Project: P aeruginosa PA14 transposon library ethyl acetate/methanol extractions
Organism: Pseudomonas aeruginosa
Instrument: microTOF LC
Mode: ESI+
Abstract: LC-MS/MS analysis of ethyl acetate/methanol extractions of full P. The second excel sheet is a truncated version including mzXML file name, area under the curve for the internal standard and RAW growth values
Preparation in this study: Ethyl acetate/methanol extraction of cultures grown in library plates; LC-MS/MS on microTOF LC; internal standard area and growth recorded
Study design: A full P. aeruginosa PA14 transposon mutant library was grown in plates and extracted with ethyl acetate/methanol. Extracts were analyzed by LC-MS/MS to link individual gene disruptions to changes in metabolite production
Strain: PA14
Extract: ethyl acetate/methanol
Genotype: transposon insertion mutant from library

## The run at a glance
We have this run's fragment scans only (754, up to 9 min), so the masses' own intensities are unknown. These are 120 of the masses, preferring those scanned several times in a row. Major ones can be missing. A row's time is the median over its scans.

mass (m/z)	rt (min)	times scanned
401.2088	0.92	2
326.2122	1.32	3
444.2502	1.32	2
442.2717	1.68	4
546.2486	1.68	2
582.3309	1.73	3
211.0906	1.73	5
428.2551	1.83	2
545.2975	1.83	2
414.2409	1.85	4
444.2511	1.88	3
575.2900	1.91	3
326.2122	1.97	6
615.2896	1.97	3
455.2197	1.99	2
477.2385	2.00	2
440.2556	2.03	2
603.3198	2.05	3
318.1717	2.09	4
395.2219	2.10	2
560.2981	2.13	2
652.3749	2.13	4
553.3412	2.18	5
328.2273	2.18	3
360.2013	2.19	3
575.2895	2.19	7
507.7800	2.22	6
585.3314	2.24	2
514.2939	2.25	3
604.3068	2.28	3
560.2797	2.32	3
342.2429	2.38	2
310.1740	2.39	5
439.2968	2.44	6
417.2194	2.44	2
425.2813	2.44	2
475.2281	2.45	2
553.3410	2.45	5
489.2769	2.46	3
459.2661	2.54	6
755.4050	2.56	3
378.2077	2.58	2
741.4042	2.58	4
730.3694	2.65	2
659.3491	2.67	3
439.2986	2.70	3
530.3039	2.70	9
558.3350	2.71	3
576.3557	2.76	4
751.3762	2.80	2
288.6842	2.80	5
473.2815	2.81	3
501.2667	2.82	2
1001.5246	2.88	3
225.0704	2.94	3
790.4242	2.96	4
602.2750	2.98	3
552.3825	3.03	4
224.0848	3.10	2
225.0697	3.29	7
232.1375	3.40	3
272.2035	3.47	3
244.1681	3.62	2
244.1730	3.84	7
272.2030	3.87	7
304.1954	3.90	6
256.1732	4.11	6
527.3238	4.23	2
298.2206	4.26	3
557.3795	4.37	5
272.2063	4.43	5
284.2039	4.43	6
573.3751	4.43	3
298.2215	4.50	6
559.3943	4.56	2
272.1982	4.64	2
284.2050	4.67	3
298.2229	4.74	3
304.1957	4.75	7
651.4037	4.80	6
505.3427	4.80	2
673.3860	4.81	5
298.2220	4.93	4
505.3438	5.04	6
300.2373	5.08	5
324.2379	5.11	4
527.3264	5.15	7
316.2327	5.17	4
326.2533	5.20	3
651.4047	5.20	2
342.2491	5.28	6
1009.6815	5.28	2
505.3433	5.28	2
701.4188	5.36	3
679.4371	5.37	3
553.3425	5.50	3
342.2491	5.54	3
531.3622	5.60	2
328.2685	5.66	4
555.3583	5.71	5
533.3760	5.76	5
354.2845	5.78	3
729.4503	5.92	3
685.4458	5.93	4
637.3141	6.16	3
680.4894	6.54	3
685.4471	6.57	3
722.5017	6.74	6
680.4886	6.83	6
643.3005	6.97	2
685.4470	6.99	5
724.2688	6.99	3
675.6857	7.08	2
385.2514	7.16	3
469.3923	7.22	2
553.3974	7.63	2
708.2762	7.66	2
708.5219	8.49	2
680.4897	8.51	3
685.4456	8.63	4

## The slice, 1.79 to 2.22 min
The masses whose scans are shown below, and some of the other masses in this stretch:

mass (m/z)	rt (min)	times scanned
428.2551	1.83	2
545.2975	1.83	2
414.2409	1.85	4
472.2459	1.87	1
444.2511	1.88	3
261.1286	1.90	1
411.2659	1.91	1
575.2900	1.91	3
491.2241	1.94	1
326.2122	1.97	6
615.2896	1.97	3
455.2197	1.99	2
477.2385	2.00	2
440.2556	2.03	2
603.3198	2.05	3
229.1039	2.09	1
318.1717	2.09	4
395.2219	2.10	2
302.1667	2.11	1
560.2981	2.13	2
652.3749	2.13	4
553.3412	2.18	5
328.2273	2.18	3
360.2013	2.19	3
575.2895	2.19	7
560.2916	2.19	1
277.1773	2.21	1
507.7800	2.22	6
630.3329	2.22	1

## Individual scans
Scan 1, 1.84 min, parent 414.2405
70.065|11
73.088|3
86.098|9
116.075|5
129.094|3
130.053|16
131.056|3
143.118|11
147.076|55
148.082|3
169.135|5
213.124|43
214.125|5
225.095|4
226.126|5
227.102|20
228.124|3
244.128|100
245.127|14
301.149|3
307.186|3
C18H32N5O6+; most likely C18H31N5O6 as [M+H]+. No structure assigned. A better scan would help confirm this. Confidence 0.73.
Peaks:
70.065: C4H8N+
86.098: C5H12N+
143.118: C7H15N2O+
147.076: C5H11N2O3+
169.135: C9H17N2O+
213.124: C10H17N2O3+
226.126: C8H20NO6+
227.102: C10H15N2O4+
244.128: C10H18N3O4+

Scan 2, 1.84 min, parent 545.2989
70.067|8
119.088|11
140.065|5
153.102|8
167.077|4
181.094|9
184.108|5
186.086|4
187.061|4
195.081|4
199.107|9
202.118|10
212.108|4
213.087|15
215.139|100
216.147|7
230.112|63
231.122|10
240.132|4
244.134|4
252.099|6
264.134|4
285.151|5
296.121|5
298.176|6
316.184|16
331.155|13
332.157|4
C23H41N6O9+; most likely C23H40N6O9 as [M+H]+. No structure assigned. A better scan would help confirm this. Confidence 0.91.
Peaks:
70.067: C4H8N+
153.102: C8H13N2O+
181.094: C4H13N4O4+
184.108: C8H14N3O2+
195.081: C14H11O+
199.107: C9H15N2O3+
202.118: C8H16N3O3+
215.139: C10H19N2O3+
216.147: C8H18N5O2+
264.134: C13H18N3O3+
331.155: C8H23N6O8+

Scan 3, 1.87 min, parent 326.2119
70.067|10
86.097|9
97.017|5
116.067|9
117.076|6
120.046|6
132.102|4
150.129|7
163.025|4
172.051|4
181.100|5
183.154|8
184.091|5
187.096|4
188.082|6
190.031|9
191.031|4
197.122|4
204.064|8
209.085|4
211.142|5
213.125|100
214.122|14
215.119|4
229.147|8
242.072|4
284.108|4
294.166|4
Tentative composition C16H28N3O4+. A better scan would help confirm this. Confidence 0.75.
Possible structures for C16H27N3O4 [M+H]+ (probability):
21% Ile-Pro-Pro, CCC(C)C(N)C(=O)N1CCCC1C(=O)N1CCCC1C(=O)O
20% Leu-Pro-Pro, CC(C)CC(N)C(=O)N1CCCC1C(=O)N1CCCC1C(=O)O
59% something else
Peaks:
70.067: C4H8N+
86.097: C5H12N+
120.046: C7H6NO+
132.102: C6H14NO2+
150.129: C10H16N+
172.051: C9H6N3O+
181.100: C14H13+
187.096: C9H15O4+
211.142: C11H19N2O2+
214.122: C14H16NO+

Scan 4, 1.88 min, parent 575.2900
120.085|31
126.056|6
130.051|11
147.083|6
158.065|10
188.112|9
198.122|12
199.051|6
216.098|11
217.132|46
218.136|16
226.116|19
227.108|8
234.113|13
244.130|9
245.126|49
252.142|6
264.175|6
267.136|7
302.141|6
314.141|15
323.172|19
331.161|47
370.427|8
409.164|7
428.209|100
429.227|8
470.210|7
Tentative composition C27H39N6O8+. A better scan would help confirm this. Confidence 0.69.
Possible structures for C27H38N6O8 [M+H]+ (probability):
48% NC(=O)CCC(NC(=O)C1CCCN1C(=O)C1CCCN1C(=O)C(N)Cc1ccccc1)C(=O)NC(CO)C(=O)O
52% something else
Peaks:
126.056: C6H8NO2+
130.051: C5H8NO3+
188.112: C6H14N5O2+
199.051: C11H7N2O2+
216.098: C8H14N3O4+
226.116: C5H16N5O5+
234.113: C13H16NO3+
244.130: C10H18N3O4+
252.142: C10H22NO6+
264.175: C19H22N+

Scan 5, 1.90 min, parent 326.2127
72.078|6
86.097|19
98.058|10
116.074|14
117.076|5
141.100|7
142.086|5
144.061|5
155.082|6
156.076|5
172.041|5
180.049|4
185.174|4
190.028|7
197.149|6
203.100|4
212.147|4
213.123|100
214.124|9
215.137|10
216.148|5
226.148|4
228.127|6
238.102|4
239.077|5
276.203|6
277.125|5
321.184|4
Tentative composition C21H28NO2+. A better scan would help confirm this. Much of the strong signal is not assigned to this ion.

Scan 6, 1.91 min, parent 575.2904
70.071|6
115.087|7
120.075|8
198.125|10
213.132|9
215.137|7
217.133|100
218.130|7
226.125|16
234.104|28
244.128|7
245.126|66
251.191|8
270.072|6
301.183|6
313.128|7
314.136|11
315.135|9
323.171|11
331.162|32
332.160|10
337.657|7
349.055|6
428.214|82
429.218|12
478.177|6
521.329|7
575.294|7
Tentative composition C27H39N6O8+. A better scan would help confirm this. Confidence 0.62.
Possible structures for C27H38N6O8 [M+H]+ (probability):
41% NC(=O)CCC(NC(=O)C1CCCN1C(=O)C1CCCN1C(=O)C(N)Cc1ccccc1)C(=O)NC(CO)C(=O)O
59% something else
Peaks:
115.087: C5H11N2O+
217.133: C13H17N2O+
234.104: C15H12N3+
244.128: C10H18N3O4+
270.072: C10H12N3O6+
349.055: C12H9N6O7+

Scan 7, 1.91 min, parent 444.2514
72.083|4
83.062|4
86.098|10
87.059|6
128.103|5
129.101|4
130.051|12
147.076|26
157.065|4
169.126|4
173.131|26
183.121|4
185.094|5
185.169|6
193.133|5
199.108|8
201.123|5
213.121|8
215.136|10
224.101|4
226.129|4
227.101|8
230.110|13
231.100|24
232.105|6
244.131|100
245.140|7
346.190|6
C19H34N5O7+; most likely C19H33N5O7 as [M+H]+. No structure assigned. A better scan would help confirm this. Confidence 0.81.
Possible structures for C19H33N5O7 [M+H]+ (probability):
6% CC(C)C(NC(=O)C(N)C(C)O)C(=O)N1CCCC1C(=O)NC(CCC(N)=O)C(=O)O (in silico)
4% CCC(C)C(NC(=O)C(N)CO)C(=O)N1CCCC1C(=O)NC(CCC(N)=O)C(=O)O (in silico)
90% something else
Peaks:
86.098: C5H12N+
130.051: C5H8NO3+
147.076: C5H11N2O3+
173.131: C13H17+
185.094: C8H13N2O3+
193.133: C11H17N2O+
199.108: C9H15N2O3+
201.123: C9H17N2O3+
227.101: C10H15N2O4+
245.140: C12H21O5+
346.190: C17H24N5O3+

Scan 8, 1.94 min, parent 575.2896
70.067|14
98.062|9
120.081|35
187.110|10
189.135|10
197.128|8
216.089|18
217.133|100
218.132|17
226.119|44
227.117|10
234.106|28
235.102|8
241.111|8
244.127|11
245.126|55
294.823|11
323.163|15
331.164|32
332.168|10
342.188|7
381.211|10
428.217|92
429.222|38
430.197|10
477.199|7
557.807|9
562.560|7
Tentative composition C27H39N6O8+. A better scan would help confirm this. Confidence 0.69.
Possible structures for C27H38N6O8 [M+H]+ (probability):
48% NC(=O)CCC(NC(=O)C1CCCN1C(=O)C1CCCN1C(=O)C(N)Cc1ccccc1)C(=O)NC(CO)C(=O)O
52% something else
Peaks:
70.067: C4H8N+
98.062: C5H8NO+
120.081: C8H10N+
189.135: C7H17N4O2+
197.128: C10H17N2O2+
217.133: C13H17N2O+
226.119: C10H16N3O3+
227.117: C14H15N2O+
234.106: C8H16N3O5+
235.102: C7H15N4O5+
241.111: C6H17N4O6+
477.199: C22H29N4O8+ (C5H10N2 lost)

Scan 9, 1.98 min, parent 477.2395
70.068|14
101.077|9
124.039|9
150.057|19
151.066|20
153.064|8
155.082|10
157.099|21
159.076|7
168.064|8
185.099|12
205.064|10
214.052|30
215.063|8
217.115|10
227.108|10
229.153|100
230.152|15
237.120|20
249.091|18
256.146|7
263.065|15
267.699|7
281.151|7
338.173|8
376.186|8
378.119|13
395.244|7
C20H37N4O7S+; most likely C20H36N4O7S as [M+H]+. No structure assigned. Confidence 0.85. Class: Polypeptides. A better scan would help confirm this.
Possible structures for C20H36N4O7S [M+H]+ (probability):
7% CCC(C)C(NC(=O)C1CCCN1C(=O)C(CCS(C)=O)NC(=O)C(N)C(C)O)C(=O)O (in silico)
3% CC(C)CC(NC(=O)C1CCCN1C(=O)C(CCS(C)=O)NC(=O)C(N)C(C)O)C(=O)O (in silico)
90% something else
Peaks:
124.039: C6H6NO2+
150.057: C5H12NO2S+
153.064: C7H9N2O2+
155.082: C7H11N2O2+
157.099: C7H13N2O2+
159.076: C6H11N2O3+
185.099: C10H17OS+
229.153: C11H21N2O3+
237.120: C7H17N4O5+

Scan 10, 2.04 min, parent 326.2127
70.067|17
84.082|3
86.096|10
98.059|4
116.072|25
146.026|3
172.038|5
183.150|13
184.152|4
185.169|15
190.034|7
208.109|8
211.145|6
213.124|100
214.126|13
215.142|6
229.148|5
[M+H]+ of C16H27N3O4; a weak lead is Ile-Pro-Pro, CCC(C)C(N)C(=O)N1CCCC1C(=O)N1CCCC1C(=O)O or something close to it. Confidence 0.51. Class: Polypeptides.
Possible structures for C16H27N3O4 [M+H]+ (probability):
32% Ile-Pro-Pro, CCC(C)C(N)C(=O)N1CCCC1C(=O)N1CCCC1C(=O)O
26% Leu-Pro-Pro, CC(C)CC(N)C(=O)N1CCCC1C(=O)N1CCCC1C(=O)O
42% something else
Peaks:
86.096: C5H12N+
98.059: C5H8NO+
116.072: C5H10NO2+
172.038: C10H6NO2+
183.150: C10H19N2O+
211.145: C11H19N2O2+
213.124: C10H17N2O3+
215.142: C15H19O+

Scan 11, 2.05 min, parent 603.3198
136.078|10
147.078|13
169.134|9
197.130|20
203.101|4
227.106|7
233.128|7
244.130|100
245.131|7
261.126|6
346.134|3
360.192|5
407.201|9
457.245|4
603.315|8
Likely CC(C)C(N)C(=O)N1CCCC1C(=O)NC(Cc1ccc(O)cc1)C(=O)N1CCCC1C(=O)NC(CCC(N)=O)C(=O)O or a close isomer (C29H42N6O8, [M+H]+). Confidence 0.75. Class: Polypeptides.
Peaks:
147.078: C5H11N2O3+
169.134: C9H17N2O+
197.130: C10H17N2O2+
233.128: C13H17N2O2+
603.315: C29H43N6O8+ (precursor)

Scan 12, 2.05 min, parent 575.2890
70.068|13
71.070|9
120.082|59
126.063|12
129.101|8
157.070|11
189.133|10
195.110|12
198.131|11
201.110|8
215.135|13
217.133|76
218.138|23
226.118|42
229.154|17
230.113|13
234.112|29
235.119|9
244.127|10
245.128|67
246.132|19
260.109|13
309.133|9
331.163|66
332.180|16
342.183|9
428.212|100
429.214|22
[M+H]+ of C27H38N6O8; a weak lead is NC(=O)CCC(NC(=O)C1CCCN1C(=O)C1CCCN1C(=O)C(N)Cc1ccccc1)C(=O)NC(CO)C(=O)O or something close to it. A better scan would help confirm this. Confidence 0.65.
Peaks:
120.082: C8H10N+
129.101: C6H13N2O+
189.133: C7H17N4O2+
217.133: C13H17N2O+
226.118: C10H16N3O3+
229.154: C11H21N2O3+
230.113: C9H16N3O4+
234.112: C13H16NO3+
245.128: C14H17N2O2+

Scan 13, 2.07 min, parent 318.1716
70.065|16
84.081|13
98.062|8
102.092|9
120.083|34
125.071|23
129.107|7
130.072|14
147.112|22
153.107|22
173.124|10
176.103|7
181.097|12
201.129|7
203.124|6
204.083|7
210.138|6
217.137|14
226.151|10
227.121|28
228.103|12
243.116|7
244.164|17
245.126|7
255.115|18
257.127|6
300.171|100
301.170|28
Tentative composition C18H24NO4+. A better scan would help confirm this. Much of the strong signal is not assigned to this ion.

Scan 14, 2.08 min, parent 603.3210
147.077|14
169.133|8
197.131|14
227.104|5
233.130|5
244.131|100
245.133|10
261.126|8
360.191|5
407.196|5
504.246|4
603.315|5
Likely CC(C)C(N)C(=O)N1CCCC1C(=O)NC(Cc1ccc(O)cc1)C(=O)N1CCCC1C(=O)NC(CCC(N)=O)C(=O)O or a close isomer (C29H42N6O8, [M+H]+). Confidence 0.78. Class: Polypeptides.
Peaks:
147.077: C5H11N2O3+
169.133: C9H17N2O+
603.315: C29H43N6O8+ (precursor)

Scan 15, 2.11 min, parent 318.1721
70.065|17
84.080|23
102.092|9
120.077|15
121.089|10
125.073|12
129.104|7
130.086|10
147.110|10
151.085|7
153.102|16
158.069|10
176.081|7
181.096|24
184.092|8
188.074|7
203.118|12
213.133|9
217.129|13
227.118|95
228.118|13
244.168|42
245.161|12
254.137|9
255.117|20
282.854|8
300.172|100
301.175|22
Tentative composition C18H24NO4+. A better scan would help confirm this. Much of the strong signal is not assigned to this ion.

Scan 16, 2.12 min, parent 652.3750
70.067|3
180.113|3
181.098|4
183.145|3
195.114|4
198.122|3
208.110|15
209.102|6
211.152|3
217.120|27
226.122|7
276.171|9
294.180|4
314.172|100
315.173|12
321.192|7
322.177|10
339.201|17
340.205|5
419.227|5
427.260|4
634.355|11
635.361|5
C30H50N7O9+; most likely C30H49N7O9 as [M+H]+. No structure assigned. Confidence 0.89.
Possible structures for C30H49N7O9 [M+H]+ (probability):
13% CC(C)CC(NC(=O)C1CCCN1C(=O)C(N)CCC(N)=O)C(=O)N1CCCC1C(=O)N1CCCC1C(=O)NC(C(=O)O)C(C)O (in silico)
87% something else
Peaks:
181.098: C9H13N2O2+
195.114: C10H15N2O2+
226.122: C15H16NO+
634.355: C30H48N7O8+ (H2O lost)

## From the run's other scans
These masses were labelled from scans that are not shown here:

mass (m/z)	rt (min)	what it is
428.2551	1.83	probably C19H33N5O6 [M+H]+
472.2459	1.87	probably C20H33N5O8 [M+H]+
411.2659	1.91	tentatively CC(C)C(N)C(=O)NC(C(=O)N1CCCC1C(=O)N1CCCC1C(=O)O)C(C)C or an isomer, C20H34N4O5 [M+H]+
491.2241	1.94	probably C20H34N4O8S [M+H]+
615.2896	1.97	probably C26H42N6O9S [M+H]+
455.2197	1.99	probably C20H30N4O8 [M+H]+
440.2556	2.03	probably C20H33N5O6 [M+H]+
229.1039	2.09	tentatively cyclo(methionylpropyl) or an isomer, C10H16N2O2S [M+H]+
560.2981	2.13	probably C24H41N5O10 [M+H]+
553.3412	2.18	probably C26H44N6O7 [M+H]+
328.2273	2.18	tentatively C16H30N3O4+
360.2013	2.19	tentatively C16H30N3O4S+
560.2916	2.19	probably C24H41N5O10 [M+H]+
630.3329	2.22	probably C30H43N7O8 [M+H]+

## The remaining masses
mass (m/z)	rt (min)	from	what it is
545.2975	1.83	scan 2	probably C23H40N6O9 [M+H]+
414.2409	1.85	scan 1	probably C18H31N5O6 [M+H]+
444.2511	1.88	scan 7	probably C19H33N5O7 [M+H]+
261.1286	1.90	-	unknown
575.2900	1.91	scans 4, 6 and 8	tentatively C27H39N6O8+
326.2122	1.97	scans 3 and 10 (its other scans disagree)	tentatively Ile-Pro-Pro or an isomer, C16H27N3O4 [M+H]+
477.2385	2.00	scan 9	probably C20H36N4O7S [M+H]+
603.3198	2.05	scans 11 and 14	likely CC(C)C(N)C(=O)N1CCCC1C(=O)NC(Cc1ccc(O)cc1)C(=O)N1CCCC1C(=O)NC(CCC(N)=O)C(=O)O or an isomer, C29H42N6O8 [M+H]+
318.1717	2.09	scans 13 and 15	tentatively C18H24NO4+ (the spectrum may be mixed)
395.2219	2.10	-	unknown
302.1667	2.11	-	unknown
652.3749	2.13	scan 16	probably C30H49N7O9 [M+H]+
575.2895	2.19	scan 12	tentatively NC(=O)CCC(NC(=O)C1CCCN1C(=O)C1CCCN1C(=O)C(N)Cc1ccccc1)C(=O)NC(CO)C(=O)O or an isomer, C27H38N6O8 [M+H]+
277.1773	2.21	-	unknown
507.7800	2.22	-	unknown